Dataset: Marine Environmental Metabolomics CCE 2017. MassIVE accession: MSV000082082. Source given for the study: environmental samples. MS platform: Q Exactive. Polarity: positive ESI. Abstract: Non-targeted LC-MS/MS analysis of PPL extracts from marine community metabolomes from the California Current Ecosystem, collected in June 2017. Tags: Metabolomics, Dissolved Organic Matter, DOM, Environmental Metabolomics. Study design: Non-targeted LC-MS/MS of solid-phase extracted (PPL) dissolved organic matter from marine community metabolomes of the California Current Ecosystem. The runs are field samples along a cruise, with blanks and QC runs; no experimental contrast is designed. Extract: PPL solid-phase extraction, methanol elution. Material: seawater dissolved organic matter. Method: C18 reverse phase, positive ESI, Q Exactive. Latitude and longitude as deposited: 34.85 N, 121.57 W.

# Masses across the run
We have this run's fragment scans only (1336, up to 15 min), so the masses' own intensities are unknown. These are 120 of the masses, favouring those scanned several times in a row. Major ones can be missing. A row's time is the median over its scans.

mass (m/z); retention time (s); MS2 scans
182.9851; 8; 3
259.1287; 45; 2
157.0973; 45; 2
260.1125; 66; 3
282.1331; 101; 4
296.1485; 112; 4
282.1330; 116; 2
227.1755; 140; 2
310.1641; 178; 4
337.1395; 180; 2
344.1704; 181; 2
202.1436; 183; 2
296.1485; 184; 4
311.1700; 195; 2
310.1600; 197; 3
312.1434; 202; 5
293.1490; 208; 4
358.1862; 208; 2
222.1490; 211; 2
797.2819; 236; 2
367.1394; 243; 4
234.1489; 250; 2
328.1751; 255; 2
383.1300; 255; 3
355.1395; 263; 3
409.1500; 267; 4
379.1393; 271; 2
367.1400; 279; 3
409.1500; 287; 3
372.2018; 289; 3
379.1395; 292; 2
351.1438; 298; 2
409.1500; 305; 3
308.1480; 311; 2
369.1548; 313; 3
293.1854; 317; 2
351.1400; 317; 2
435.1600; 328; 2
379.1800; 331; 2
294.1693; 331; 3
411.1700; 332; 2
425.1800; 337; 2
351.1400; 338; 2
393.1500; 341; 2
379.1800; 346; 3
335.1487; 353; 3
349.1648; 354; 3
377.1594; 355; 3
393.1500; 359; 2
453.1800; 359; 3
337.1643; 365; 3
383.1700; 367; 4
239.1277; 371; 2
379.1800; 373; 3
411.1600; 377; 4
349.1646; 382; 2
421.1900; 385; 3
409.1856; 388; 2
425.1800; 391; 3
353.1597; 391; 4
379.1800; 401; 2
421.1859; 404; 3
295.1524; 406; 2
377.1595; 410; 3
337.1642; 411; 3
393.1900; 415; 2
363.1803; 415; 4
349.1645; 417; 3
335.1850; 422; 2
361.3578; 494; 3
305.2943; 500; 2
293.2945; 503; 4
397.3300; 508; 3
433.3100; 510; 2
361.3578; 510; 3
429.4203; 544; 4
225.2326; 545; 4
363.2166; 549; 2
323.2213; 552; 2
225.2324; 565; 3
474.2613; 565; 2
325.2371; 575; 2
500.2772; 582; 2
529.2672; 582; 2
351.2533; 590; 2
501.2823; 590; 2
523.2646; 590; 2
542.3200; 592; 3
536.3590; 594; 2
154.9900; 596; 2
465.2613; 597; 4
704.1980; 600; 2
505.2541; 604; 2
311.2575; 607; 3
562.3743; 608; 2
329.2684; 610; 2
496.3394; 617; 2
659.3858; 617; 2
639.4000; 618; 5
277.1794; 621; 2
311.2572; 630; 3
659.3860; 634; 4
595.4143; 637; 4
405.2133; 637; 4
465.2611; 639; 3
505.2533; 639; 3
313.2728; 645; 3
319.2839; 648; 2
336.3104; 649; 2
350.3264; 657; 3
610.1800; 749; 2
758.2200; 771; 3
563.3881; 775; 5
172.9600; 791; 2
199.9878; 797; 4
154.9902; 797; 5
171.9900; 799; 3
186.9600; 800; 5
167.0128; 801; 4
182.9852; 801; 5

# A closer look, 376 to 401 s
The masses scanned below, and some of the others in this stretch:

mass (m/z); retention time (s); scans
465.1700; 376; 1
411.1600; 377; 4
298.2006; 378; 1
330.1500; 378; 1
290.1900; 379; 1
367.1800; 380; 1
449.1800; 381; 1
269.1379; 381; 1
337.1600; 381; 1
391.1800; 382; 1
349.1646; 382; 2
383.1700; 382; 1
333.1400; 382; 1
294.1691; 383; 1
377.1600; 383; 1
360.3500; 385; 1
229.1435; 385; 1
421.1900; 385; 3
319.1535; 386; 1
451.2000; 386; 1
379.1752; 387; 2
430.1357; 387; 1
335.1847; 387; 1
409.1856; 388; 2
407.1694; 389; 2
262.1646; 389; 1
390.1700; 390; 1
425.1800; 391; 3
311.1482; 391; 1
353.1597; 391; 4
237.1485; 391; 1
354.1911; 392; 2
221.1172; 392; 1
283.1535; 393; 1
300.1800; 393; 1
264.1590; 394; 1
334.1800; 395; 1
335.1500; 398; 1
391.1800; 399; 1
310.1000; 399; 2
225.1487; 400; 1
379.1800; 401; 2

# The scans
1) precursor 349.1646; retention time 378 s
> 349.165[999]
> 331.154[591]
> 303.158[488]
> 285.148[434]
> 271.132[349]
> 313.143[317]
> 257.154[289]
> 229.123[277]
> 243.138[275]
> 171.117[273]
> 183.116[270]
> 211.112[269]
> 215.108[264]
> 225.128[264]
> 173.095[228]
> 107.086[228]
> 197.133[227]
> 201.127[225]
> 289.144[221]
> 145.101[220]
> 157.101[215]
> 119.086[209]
C19H25O6+; most likely C19H24O6 as [M+H]+. No structure assigned. Estimated probability 0.88.
Peak assignments:
349.165 C19H25O6+ (precursor)
331.154 C19H23O5+ (loss of H2O)
313.143 C19H21O4+ (loss of 2 H2O)
289.144 C17H21O4+ (loss of C2H4O2)
285.148 C18H21O3+ (loss of CH2O2 + H2O)
271.132 C17H19O3+ (loss of C2H6O3)
257.154 C17H21O2+ (loss of C2H4O4)
243.138 C16H19O2+
229.123 C15H17O2+
225.128 C16H17O+
215.108 C14H15O2+
211.112 C15H15O+
201.127 C14H17O+
197.133 C15H17+
183.116 C14H15+
173.095 C12H13O+
171.117 C13H15+
157.101 C12H13+
145.101 C11H13+
119.086 C9H11+
107.086 C8H11+

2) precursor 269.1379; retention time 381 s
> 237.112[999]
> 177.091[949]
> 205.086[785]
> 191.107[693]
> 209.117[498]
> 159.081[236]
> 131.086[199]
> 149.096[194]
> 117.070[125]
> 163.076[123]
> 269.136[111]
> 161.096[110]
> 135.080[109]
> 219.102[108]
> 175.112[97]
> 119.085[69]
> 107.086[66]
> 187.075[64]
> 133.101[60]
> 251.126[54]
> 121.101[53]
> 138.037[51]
C14H21O5+; most likely C14H20O5 as [M+H]+. No structure assigned. Estimated probability 0.98.
Peak assignments:
269.136 C14H21O5+ (precursor)
237.112 C13H17O4+ (loss of CH4O)
219.102 C13H15O3+
209.117 C12H17O3+ (loss of C2H4O2)
205.086 C12H13O3+
191.107 C12H15O2+ (loss of C2H6O3)
187.075 C12H11O2+
177.091 C11H13O2+ (loss of C3H8O3)
175.112 C12H15O+ (loss of C2H6O4)
163.076 C10H11O2+
161.096 C11H13O+
159.081 C11H11O+
149.096 C10H13O+
135.080 C9H11O+
133.101 C10H13+
131.086 C10H11+
121.101 C9H13+
119.085 C9H11+
117.070 C9H9+
107.086 C8H11+

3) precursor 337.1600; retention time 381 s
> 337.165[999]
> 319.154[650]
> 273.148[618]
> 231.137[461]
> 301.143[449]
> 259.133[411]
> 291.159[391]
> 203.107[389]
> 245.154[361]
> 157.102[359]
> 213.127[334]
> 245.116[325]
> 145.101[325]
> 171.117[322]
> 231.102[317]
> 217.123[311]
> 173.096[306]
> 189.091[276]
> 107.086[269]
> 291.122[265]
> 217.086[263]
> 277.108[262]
Likely calcium adduct ion: CaC13H31NO4S+. Estimated probability 0.67.

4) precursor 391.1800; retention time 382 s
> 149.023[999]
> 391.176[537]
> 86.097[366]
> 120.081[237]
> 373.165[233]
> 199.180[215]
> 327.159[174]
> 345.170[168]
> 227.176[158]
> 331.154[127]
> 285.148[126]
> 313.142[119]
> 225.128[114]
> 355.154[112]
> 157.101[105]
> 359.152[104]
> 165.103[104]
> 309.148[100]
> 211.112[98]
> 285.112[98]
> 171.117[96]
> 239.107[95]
Low-mass fragments fit 171.117 C13H15+, 165.103 C9H13N2O+, 157.101 C12H13+, 120.081 C8H10N+, 86.097 C5H12N+. Tentative formulas, best first: C19H27N4O3S+, score 0.11.

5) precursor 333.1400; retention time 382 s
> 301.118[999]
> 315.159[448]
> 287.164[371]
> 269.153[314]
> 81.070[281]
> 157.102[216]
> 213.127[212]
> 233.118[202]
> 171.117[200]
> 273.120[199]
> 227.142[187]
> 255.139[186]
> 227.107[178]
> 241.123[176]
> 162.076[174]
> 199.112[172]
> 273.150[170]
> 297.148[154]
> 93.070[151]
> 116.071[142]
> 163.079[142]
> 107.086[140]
Reads as metal adduct ion. Estimated probability 0.58.

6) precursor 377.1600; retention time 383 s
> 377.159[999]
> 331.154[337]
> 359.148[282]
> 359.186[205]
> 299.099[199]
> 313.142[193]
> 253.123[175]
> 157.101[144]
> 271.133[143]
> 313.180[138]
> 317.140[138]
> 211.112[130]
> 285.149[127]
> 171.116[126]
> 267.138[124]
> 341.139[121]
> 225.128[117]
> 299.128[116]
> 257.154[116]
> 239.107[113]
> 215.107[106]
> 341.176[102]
C20H25O7+; most likely C20H24O7 as [M+H]+. No structure assigned. Estimated probability 0.81.
Peak assignments:
377.159 C20H25O7+ (precursor)
359.148 C20H23O6+ (loss of H2O)
341.139 C20H21O5+ (loss of 2 H2O)
331.154 C19H23O5+ (loss of CH2O2)
317.140 C18H21O5+ (loss of C2H4O2)
299.128 C18H19O4+ (loss of C2H6O3)
285.149 C18H21O3+ (loss of C2H4O4)
271.133 C17H19O3+
267.138 C18H19O2+
257.154 C17H21O2+
253.123 C17H17O2+
239.107 C16H15O2+
225.128 C16H17O+
215.107 C14H15O2+
211.112 C15H15O+
171.116 C13H15+
157.101 C12H13+

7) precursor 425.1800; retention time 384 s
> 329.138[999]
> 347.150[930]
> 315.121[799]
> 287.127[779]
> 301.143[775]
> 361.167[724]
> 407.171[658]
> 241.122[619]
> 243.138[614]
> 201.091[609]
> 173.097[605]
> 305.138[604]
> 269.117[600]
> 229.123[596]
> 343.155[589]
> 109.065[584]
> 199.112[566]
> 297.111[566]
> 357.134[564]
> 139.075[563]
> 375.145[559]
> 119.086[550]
C21H29O9+; most likely C21H28O9 as [M+H]+. No structure assigned. Estimated probability 0.88.
Peak assignments:
407.171 C21H27O8+ (loss of H2O)
375.145 C20H23O7+
357.134 C20H21O6+
347.150 C19H23O6+ (loss of C2H6O3)
343.155 C20H23O5+
329.138 C19H21O5+
305.138 C17H21O5+
301.143 C18H21O4+
297.111 C18H17O4+
243.138 C16H19O2+
241.122 C16H17O2+
229.123 C15H17O2+
201.091 C13H13O2+
199.112 C14H15O+
173.097 C12H13O+
139.075 C8H11O2+
119.086 C9H11+
109.065 C7H9O+

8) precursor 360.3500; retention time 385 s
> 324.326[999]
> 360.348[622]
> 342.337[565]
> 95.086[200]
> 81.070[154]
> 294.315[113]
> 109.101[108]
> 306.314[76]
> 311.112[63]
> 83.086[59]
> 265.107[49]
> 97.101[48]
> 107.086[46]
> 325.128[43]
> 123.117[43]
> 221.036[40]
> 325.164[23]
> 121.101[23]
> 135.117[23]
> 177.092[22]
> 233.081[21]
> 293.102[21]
Tentative composition C21H46NO3+. Estimated probability 0.79.
Peak assignments:
360.348 C21H46NO3+ (precursor)
342.337 C21H44NO2+ (loss of H2O)
324.326 C21H42NO+ (loss of 2 H2O)
123.117 C9H15+
109.101 C8H13+
107.086 C8H11+
97.101 C7H13+
95.086 C7H11+
83.086 C6H11+
81.070 C6H9+

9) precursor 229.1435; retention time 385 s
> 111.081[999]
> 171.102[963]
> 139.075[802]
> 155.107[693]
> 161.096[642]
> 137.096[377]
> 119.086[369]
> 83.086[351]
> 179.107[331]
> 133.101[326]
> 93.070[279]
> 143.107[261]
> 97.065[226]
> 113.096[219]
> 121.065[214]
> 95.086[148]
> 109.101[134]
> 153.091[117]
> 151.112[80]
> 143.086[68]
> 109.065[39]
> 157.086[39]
C12H21O4+; most likely C12H20O4 as [M+H]+. No structure assigned. Estimated probability 0.90.
Peak assignments:
179.107 C11H15O2+
171.102 C9H15O3+ (loss of C3H6O)
161.096 C11H13O+
155.107 C9H15O2+ (loss of C3H6O2)
153.091 C9H13O2+ (loss of C3H8O2)
151.112 C10H15O+ (loss of C2H6O3)
143.107 C8H15O2+ (loss of C4H6O2)
143.086 C11H11+
139.075 C8H11O2+ (loss of C4H10O2)
137.096 C9H13O+ (loss of C3H8O3)
133.101 C10H13+
121.065 C8H9O+
119.086 C9H11+
113.096 C7H13O+
111.081 C7H11O+
109.101 C8H13+
97.065 C6H9O+
95.086 C7H11+
93.070 C7H9+
83.086 C6H11+

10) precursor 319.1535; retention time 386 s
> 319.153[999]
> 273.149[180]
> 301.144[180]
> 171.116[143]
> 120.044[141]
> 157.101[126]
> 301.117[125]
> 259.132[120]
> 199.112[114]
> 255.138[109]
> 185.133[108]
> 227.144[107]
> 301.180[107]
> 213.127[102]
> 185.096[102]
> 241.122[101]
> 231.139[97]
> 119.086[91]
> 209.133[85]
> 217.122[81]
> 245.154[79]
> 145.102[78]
The ion is C18H23O5+. Estimated probability 1.00.
Peak assignments:
319.153 C18H23O5+ (precursor)
301.144 C18H21O4+ (loss of H2O)
273.149 C17H21O3+ (loss of CH2O2)
259.132 C16H19O3+ (loss of C2H4O2)
255.138 C17H19O2+ (loss of CH2O2 + H2O)
245.154 C16H21O2+ (loss of C2H2O3)
241.122 C16H17O2+ (loss of C2H6O3)
231.139 C15H19O2+ (loss of C3H4O3)
227.144 C16H19O+ (loss of C2H4O4)
217.122 C14H17O2+
213.127 C15H17O+
209.133 C16H17+
199.112 C14H15O+
185.133 C14H17+
185.096 C13H13O+
171.116 C13H15+
157.101 C12H13+
145.102 C11H13+
119.086 C9H11+

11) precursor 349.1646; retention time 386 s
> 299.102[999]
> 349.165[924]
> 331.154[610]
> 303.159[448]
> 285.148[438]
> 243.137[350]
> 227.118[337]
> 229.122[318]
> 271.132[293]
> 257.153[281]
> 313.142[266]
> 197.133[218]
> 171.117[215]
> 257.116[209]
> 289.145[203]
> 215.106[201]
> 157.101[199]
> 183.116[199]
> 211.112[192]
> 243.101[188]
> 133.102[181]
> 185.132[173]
The ion is C19H25O6+. Estimated probability 0.99.
Peak assignments:
349.165 C19H25O6+ (precursor)
331.154 C19H23O5+ (loss of H2O)
303.159 C18H23O4+ (loss of CH2O2)
289.145 C17H21O4+ (loss of C2H4O2)
285.148 C18H21O3+ (loss of CH2O2 + H2O)
271.132 C17H19O3+ (loss of C2H6O3)
257.153 C17H21O2+ (loss of C2H4O4)
243.137 C16H19O2+
243.101 C15H15O3+
229.122 C15H17O2+
215.106 C14H15O2+
211.112 C15H15O+
197.133 C15H17+
185.132 C14H17+
183.116 C14H15+
171.117 C13H15+
157.101 C12H13+
133.102 C10H13+

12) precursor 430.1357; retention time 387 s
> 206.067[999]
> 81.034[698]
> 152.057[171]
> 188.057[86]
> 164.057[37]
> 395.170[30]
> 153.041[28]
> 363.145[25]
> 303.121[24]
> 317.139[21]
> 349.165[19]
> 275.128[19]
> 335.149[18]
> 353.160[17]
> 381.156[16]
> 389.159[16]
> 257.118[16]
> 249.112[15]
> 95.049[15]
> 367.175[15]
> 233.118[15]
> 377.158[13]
Low-mass fragments fit 81.034 C5H5O+. Tentative formulas, best first: C19H28NO6S2+, score 0.09.

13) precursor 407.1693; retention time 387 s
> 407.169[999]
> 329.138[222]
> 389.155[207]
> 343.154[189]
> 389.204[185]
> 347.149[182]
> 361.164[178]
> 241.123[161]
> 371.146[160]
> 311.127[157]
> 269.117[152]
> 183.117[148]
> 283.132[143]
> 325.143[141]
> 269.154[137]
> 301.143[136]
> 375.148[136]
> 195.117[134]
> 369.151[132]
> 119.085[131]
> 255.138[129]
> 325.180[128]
C21H27O8+; most likely C21H26O8 as [M+H]+. No structure assigned. Estimated probability 0.84.
Ranked candidates for C21H26O8 [M+H]+:
COC(=O)CC1C(C)C(=O)OC2CC3C(C)=CC(=O)C(O)C3(C)C3C(=O)OCC213 7%
COC(=O)C12OC1CCC1C3(C)CC(C4=CC(=O)OC4O)OC(=O)C3CCC12C 6%
Ailantinol A, COC(=O)C(C)C1CC(=O)OC2CC3C(C)=CC(=O)C(O)C3(C)C3C(=O)OCC213 6%
COC(=O)C(C)=C1CCC23C4CC(C(C)(C)C)C25C(OC(=O)C5O)OC13C(=O)O4 3%
other 78%
Peak assignments:
407.169 C21H27O8+ (precursor)
361.164 C20H25O6+ (loss of CH2O2)
347.149 C19H23O6+ (loss of C2H4O2)
343.154 C20H23O5+ (loss of CH2O2 + H2O)
329.138 C19H21O5+ (loss of C2H6O3)
325.143 C20H21O4+
311.127 C19H19O4+
301.143 C18H21O4+
269.154 C18H21O2+
269.117 C17H17O3+
255.138 C17H19O2+
241.123 C16H17O2+
195.117 C15H15+
183.117 C14H15+
119.085 C9H11+

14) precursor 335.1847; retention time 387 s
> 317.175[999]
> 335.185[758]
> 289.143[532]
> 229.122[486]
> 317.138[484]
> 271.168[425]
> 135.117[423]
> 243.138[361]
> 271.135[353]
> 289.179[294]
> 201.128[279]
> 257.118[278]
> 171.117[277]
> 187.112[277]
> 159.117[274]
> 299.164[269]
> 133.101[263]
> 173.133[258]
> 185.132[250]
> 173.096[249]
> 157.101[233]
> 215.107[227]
The ion is C19H27O5+. Estimated probability 1.00.
Peak assignments:
335.185 C19H27O5+ (precursor)
317.175 C19H25O4+ (loss of H2O)
299.164 C19H23O3+ (loss of 2 H2O)
289.179 C18H25O3+ (loss of CH2O2)
289.143 C17H21O4+ (loss of C2H6O)
257.118 C16H17O3+
243.138 C16H19O2+ (loss of C3H8O3)
229.122 C15H17O2+
215.107 C14H15O2+
201.128 C14H17O+
187.112 C13H15O+
185.132 C14H17+
173.133 C13H17+
173.096 C12H13O+
171.117 C13H15+
159.117 C12H15+
157.101 C12H13+
135.117 C10H15+
133.101 C10H13+

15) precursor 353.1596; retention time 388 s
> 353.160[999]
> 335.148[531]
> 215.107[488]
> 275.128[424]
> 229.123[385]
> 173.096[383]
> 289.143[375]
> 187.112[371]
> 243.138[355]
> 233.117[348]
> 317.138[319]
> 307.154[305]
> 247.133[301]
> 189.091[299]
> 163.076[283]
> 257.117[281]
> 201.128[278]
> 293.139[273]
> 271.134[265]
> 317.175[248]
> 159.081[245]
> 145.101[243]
C18H25O7+; most likely C18H24O7 as [M+H]+. No structure assigned. Estimated probability 0.93.
Peak assignments:
353.160 C18H25O7+ (precursor)
335.148 C18H23O6+ (loss of H2O)
317.138 C18H21O5+ (loss of 2 H2O)
307.154 C17H23O5+ (loss of CH2O2)
293.139 C16H21O5+ (loss of C2H4O2)
289.143 C17H21O4+ (loss of CH2O2 + H2O)
275.128 C16H19O4+ (loss of C2H6O3)
257.117 C16H17O3+
247.133 C15H19O3+
243.138 C16H19O2+
233.117 C14H17O3+
229.123 C15H17O2+
215.107 C14H15O2+
201.128 C14H17O+
189.091 C12H13O2+
187.112 C13H15O+
173.096 C12H13O+
163.076 C10H11O2+
159.081 C11H11O+
145.101 C11H13+

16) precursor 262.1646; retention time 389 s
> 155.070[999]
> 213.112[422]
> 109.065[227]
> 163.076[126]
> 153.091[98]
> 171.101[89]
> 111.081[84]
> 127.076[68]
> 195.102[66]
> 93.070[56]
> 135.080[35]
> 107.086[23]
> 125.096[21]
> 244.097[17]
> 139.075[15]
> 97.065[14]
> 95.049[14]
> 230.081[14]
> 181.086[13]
C12H24NO5+; most likely C12H20O5 as [M+NH4]+. No structure assigned. Much of the strong signal is not assigned to this ion.

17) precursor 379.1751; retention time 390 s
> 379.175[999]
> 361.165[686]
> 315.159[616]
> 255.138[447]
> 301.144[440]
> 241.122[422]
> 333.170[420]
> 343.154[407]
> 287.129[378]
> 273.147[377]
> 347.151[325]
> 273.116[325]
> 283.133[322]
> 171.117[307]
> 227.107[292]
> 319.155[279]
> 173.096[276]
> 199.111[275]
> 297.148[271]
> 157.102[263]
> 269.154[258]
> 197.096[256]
The ion is C20H27O7+. Estimated probability 1.00.
Peak assignments:
379.175 C20H27O7+ (precursor)
361.165 C20H25O6+ (loss of H2O)
343.154 C20H23O5+ (loss of 2 H2O)
333.170 C19H25O5+ (loss of CH2O2)
319.155 C18H23O5+ (loss of C2H4O2)
315.159 C19H23O4+ (loss of CH2O2 + H2O)
301.144 C18H21O4+ (loss of C2H6O3)
297.148 C19H21O3+
287.129 C17H19O4+ (loss of C3H8O3)
283.133 C18H19O3+
269.154 C18H21O2+
255.138 C17H19O2+
241.122 C16H17O2+
227.107 C15H15O2+
199.111 C14H15O+
197.096 C14H13O+
173.096 C12H13O+
171.117 C13H15+
157.102 C12H13+

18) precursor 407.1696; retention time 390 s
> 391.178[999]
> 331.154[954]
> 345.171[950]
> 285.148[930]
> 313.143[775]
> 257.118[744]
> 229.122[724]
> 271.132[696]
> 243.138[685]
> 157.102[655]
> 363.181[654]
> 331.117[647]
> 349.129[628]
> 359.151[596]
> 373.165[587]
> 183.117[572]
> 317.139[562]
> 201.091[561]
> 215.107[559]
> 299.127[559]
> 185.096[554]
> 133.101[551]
The ion is C21H27O8+. A better scan would help confirm this. Estimated probability 0.92.
Peak assignments:
363.181 C20H27O6+ (loss of CO2)
349.129 C18H21O7+ (loss of C3H6O)
345.171 C20H25O5+ (loss of CH2O3)
331.154 C19H23O5+ (loss of C2H4O3)
331.117 C18H19O6+ (loss of C3H8O2)
317.139 C18H21O5+ (loss of C3H6O3)
313.143 C19H21O4+ (loss of C2H6O4)
299.127 C18H19O4+
285.148 C18H21O3+
271.132 C17H19O3+
243.138 C16H19O2+
229.122 C15H17O2+
215.107 C14H15O2+
201.091 C13H13O2+
185.096 C13H13O+
183.117 C14H15+
157.102 C12H13+
133.101 C10H13+

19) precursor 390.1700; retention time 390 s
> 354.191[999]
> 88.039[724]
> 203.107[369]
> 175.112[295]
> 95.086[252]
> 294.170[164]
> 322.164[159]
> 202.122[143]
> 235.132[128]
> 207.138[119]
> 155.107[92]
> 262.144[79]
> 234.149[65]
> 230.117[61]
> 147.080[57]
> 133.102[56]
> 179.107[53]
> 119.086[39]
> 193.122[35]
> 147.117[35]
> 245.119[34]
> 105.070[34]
Low-mass fragments fit 155.107 C9H15O2+, 133.102 C10H13+, 95.086 C7H11+, 88.039 C3H6NO2+.

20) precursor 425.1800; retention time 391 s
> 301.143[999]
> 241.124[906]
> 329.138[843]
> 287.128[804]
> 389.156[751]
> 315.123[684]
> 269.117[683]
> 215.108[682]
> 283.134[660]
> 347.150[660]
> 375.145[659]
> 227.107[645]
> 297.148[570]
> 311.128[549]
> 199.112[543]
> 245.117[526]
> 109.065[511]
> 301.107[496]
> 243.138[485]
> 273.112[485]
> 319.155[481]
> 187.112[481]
C21H29O9+; most likely C21H28O9 as [M+H]+. No structure assigned. Estimated probability 0.91.
Peak assignments:
375.145 C20H23O7+
347.150 C19H23O6+ (loss of C2H6O3)
329.138 C19H21O5+
319.155 C18H23O5+
315.123 C18H19O5+
311.128 C19H19O4+
301.143 C18H21O4+
287.128 C17H19O4+
283.134 C18H19O3+
273.112 C16H17O4+
245.117 C15H17O3+
243.138 C16H19O2+
227.107 C15H15O2+
215.108 C14H15O2+
199.112 C14H15O+
187.112 C13H15O+
109.065 C7H9O+

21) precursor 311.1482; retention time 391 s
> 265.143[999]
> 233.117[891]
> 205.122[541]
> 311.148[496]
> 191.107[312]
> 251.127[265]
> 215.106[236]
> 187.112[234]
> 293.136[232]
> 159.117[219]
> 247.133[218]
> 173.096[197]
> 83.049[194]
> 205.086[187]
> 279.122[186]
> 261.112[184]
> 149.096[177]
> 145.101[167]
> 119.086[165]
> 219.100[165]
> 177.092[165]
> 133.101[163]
C16H23O6+; most likely C16H22O6 as [M+H]+. No structure assigned. Estimated probability 0.96.
Peak assignments:
311.148 C16H23O6+ (precursor)
279.122 C15H19O5+ (loss of CH4O)
265.143 C15H21O4+ (loss of CH2O2)
261.112 C15H17O4+
251.127 C14H19O4+ (loss of C2H4O2)
247.133 C15H19O3+ (loss of CH2O2 + H2O)
233.117 C14H17O3+ (loss of C2H6O3)
215.106 C14H15O2+
205.122 C13H17O2+
205.086 C12H13O3+
191.107 C12H15O2+
187.112 C13H15O+
177.092 C11H13O2+
173.096 C12H13O+
159.117 C12H15+
149.096 C10H13O+
145.101 C11H13+
133.101 C10H13+
119.086 C9H11+
83.049 C5H7O+

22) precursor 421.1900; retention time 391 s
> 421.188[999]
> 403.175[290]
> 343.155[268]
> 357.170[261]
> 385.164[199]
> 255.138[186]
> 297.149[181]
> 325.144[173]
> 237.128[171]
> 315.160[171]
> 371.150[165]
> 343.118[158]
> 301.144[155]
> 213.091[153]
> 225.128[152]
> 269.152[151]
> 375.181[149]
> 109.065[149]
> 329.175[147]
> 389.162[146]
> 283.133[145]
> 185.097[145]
Reads as metal adduct ion. Estimated probability 0.62.

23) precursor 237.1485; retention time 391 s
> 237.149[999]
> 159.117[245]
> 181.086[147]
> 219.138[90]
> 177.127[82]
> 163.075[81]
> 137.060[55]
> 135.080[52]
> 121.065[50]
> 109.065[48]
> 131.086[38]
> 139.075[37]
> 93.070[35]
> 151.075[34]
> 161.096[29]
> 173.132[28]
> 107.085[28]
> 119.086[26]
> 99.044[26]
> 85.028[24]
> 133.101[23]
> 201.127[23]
C14H21O3+; most likely C14H20O3 as [M+H]+. No structure assigned. Estimated probability 0.90.
Peak assignments:
237.149 C14H21O3+ (precursor)
219.138 C14H19O2+ (loss of H2O)
201.127 C14H17O+ (loss of 2 H2O)
181.086 C10H13O3+ (loss of C4H8)
177.127 C12H17O+ (loss of C2H4O2)
173.132 C13H17+ (loss of CH2O2 + H2O)
163.075 C10H11O2+ (loss of C4H10O)
161.096 C11H13O+ (loss of C3H8O2)
159.117 C12H15+ (loss of C2H6O3)
151.075 C9H11O2+ (loss of C5H10O)
139.075 C8H11O2+ (loss of C6H10O)
137.060 C8H9O2+
135.080 C9H11O+
133.101 C10H13+
131.086 C10H11+
121.065 C8H9O+
119.086 C9H11+
109.065 C7H9O+
107.085 C8H11+
99.044 C5H7O2+
93.070 C7H9+
85.028 C4H5O2+

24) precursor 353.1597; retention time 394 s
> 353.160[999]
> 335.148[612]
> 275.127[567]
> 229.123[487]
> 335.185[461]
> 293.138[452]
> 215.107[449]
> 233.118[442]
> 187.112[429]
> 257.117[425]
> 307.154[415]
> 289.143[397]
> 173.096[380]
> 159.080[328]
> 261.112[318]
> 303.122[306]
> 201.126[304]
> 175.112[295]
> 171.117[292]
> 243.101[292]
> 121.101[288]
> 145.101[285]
C18H25O7+; most likely C18H24O7 as [M+H]+. No structure assigned. Estimated probability 0.94.
Peak assignments:
353.160 C18H25O7+ (precursor)
307.154 C17H23O5+ (loss of CH2O2)
303.122 C17H19O5+
293.138 C16H21O5+ (loss of C2H4O2)
289.143 C17H21O4+ (loss of CH2O2 + H2O)
275.127 C16H19O4+ (loss of C2H6O3)
261.112 C15H17O4+ (loss of C3H8O3)
257.117 C16H17O3+
243.101 C15H15O3+
233.118 C14H17O3+
229.123 C15H17O2+
215.107 C14H15O2+
187.112 C13H15O+
175.112 C12H15O+
173.096 C12H13O+
171.117 C13H15+
159.080 C11H11O+
145.101 C11H13+
121.101 C9H13+

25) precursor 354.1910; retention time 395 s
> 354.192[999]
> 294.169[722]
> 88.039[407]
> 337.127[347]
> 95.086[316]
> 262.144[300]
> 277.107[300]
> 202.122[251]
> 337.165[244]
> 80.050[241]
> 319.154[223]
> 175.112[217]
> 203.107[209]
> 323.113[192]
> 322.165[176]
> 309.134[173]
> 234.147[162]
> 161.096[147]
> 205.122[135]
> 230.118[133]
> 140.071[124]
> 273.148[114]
C18H28NO6+; most likely C18H27NO6 as [M+H]+. No structure assigned. Estimated probability 0.80. Likely class: Carboxylic acids and derivatives.
Ranked candidates for C18H27NO6 [M+H]+:
COC(=O)CC1C(C(C)=CC=CC(C)C(=O)OC)CNC1C(=O)OC (in silico) 20%
other 80%
Peak assignments:
354.192 C18H28NO6+ (precursor)
337.165 C18H25O6+ (loss of NH3)
322.165 C17H24NO5+ (loss of CH4O)
319.154 C18H23O5+ (loss of H2O + NH3)
309.134 C16H21O6+ (loss of C2H7N)
294.169 C16H24NO4+ (loss of C2H4O2)
277.107 C15H17O5+
273.148 C17H21O3+
262.144 C15H20NO3+ (loss of C3H8O3)
205.122 C13H17O2+
203.107 C13H15O2+
202.122 C13H16NO+
175.112 C12H15O+
161.096 C11H13O+
140.071 C7H10NO2+
95.086 C7H11+
88.039 C3H6NO2+
80.050 C5H6N+

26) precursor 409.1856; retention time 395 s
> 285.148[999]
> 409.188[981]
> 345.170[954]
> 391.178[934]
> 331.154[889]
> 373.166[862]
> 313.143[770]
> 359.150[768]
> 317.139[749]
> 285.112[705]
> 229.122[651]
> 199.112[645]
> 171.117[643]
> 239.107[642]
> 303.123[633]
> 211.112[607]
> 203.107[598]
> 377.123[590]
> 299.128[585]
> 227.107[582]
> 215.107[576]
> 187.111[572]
C21H29O8+; most likely C21H28O8 as [M+H]+. No structure assigned. Estimated probability 0.94.
Peak assignments:
409.188 C21H29O8+ (precursor)
373.166 C21H25O6+ (loss of 2 H2O)
359.150 C20H23O6+
345.170 C20H25O5+ (loss of CH2O2 + H2O)
331.154 C19H23O5+ (loss of C2H6O3)
317.139 C18H21O5+ (loss of C3H8O3)
313.143 C19H21O4+
303.123 C17H19O5+
299.128 C18H19O4+
285.148 C18H21O3+
229.122 C15H17O2+
227.107 C15H15O2+
215.107 C14H15O2+
211.112 C15H15O+
203.107 C13H15O2+
199.112 C14H15O+
187.111 C13H15O+
171.117 C13H15+

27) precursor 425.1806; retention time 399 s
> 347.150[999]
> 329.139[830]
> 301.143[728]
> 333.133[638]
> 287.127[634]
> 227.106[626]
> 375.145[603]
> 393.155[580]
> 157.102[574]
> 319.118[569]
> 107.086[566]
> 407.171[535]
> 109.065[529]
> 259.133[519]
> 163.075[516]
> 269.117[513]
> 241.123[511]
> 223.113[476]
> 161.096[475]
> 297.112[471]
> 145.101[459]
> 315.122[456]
C21H29O9+; most likely C21H28O9 as [M+H]+. No structure assigned. Estimated probability 0.88.
Peak assignments:
407.171 C21H27O8+ (loss of H2O)
393.155 C20H25O8+ (loss of CH4O)
375.145 C20H23O7+
347.150 C19H23O6+ (loss of C2H6O3)
333.133 C18H21O6+ (loss of C3H8O3)
329.139 C19H21O5+
319.118 C17H19O6+
315.122 C18H19O5+
301.143 C18H21O4+
297.112 C18H17O4+
287.127 C17H19O4+
259.133 C16H19O3+
241.123 C16H17O2+
227.106 C15H15O2+
223.113 C16H15O+
163.075 C10H11O2+
161.096 C11H13O+
157.102 C12H13+
145.101 C11H13+
109.065 C7H9O+
107.086 C8H11+

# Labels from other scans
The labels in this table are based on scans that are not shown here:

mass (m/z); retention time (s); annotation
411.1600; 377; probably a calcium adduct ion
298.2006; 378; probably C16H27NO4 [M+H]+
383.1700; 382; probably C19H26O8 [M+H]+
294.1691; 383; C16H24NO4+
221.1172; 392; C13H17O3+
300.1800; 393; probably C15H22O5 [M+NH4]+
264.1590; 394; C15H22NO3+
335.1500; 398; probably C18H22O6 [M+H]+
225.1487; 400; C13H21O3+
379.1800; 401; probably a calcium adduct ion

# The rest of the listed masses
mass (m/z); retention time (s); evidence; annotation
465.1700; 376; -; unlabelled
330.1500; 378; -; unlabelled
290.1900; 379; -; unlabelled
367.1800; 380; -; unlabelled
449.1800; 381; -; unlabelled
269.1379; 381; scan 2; probably C14H20O5 [M+H]+
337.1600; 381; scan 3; probably a calcium adduct ion
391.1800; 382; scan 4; unlabelled
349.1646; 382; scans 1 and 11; probably C19H24O6 [M+H]+
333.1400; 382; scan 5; probably a metal adduct ion
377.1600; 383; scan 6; probably C20H24O7 [M+H]+
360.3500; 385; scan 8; tentatively C21H46NO3+
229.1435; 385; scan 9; probably C12H20O4 [M+H]+
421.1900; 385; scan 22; probably a metal adduct ion
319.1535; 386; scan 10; C18H23O5+
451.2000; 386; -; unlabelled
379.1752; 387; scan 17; C20H27O7+
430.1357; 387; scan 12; unlabelled
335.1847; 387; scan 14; C19H27O5+
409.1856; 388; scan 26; probably C21H28O8 [M+H]+
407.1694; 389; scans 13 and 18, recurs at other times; probably C21H26O8 [M+H]+ (perhaps background, or a peak's tail)
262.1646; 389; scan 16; probably C12H20O5 [M+NH4]+ (the spectrum may be mixed)
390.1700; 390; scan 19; unlabelled
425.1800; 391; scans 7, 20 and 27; probably C21H28O9 [M+H]+
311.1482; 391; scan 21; probably C16H22O6 [M+H]+
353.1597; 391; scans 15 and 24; probably C18H24O7 [M+H]+
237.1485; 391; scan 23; probably C14H20O3 [M+H]+
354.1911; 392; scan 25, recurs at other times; probably C18H27NO6 [M+H]+ (perhaps background, or a peak's tail)
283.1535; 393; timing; probably [M+H]+ of the molecule that gives 300.1800 (C15H22O5)
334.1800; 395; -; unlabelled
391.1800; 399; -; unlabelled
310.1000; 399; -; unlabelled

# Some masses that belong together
- At 393 s, 2 masses probably come from one molecule, C15H22O5: 300.1800 [M+NH4]+ and 283.1535 [M+H]+.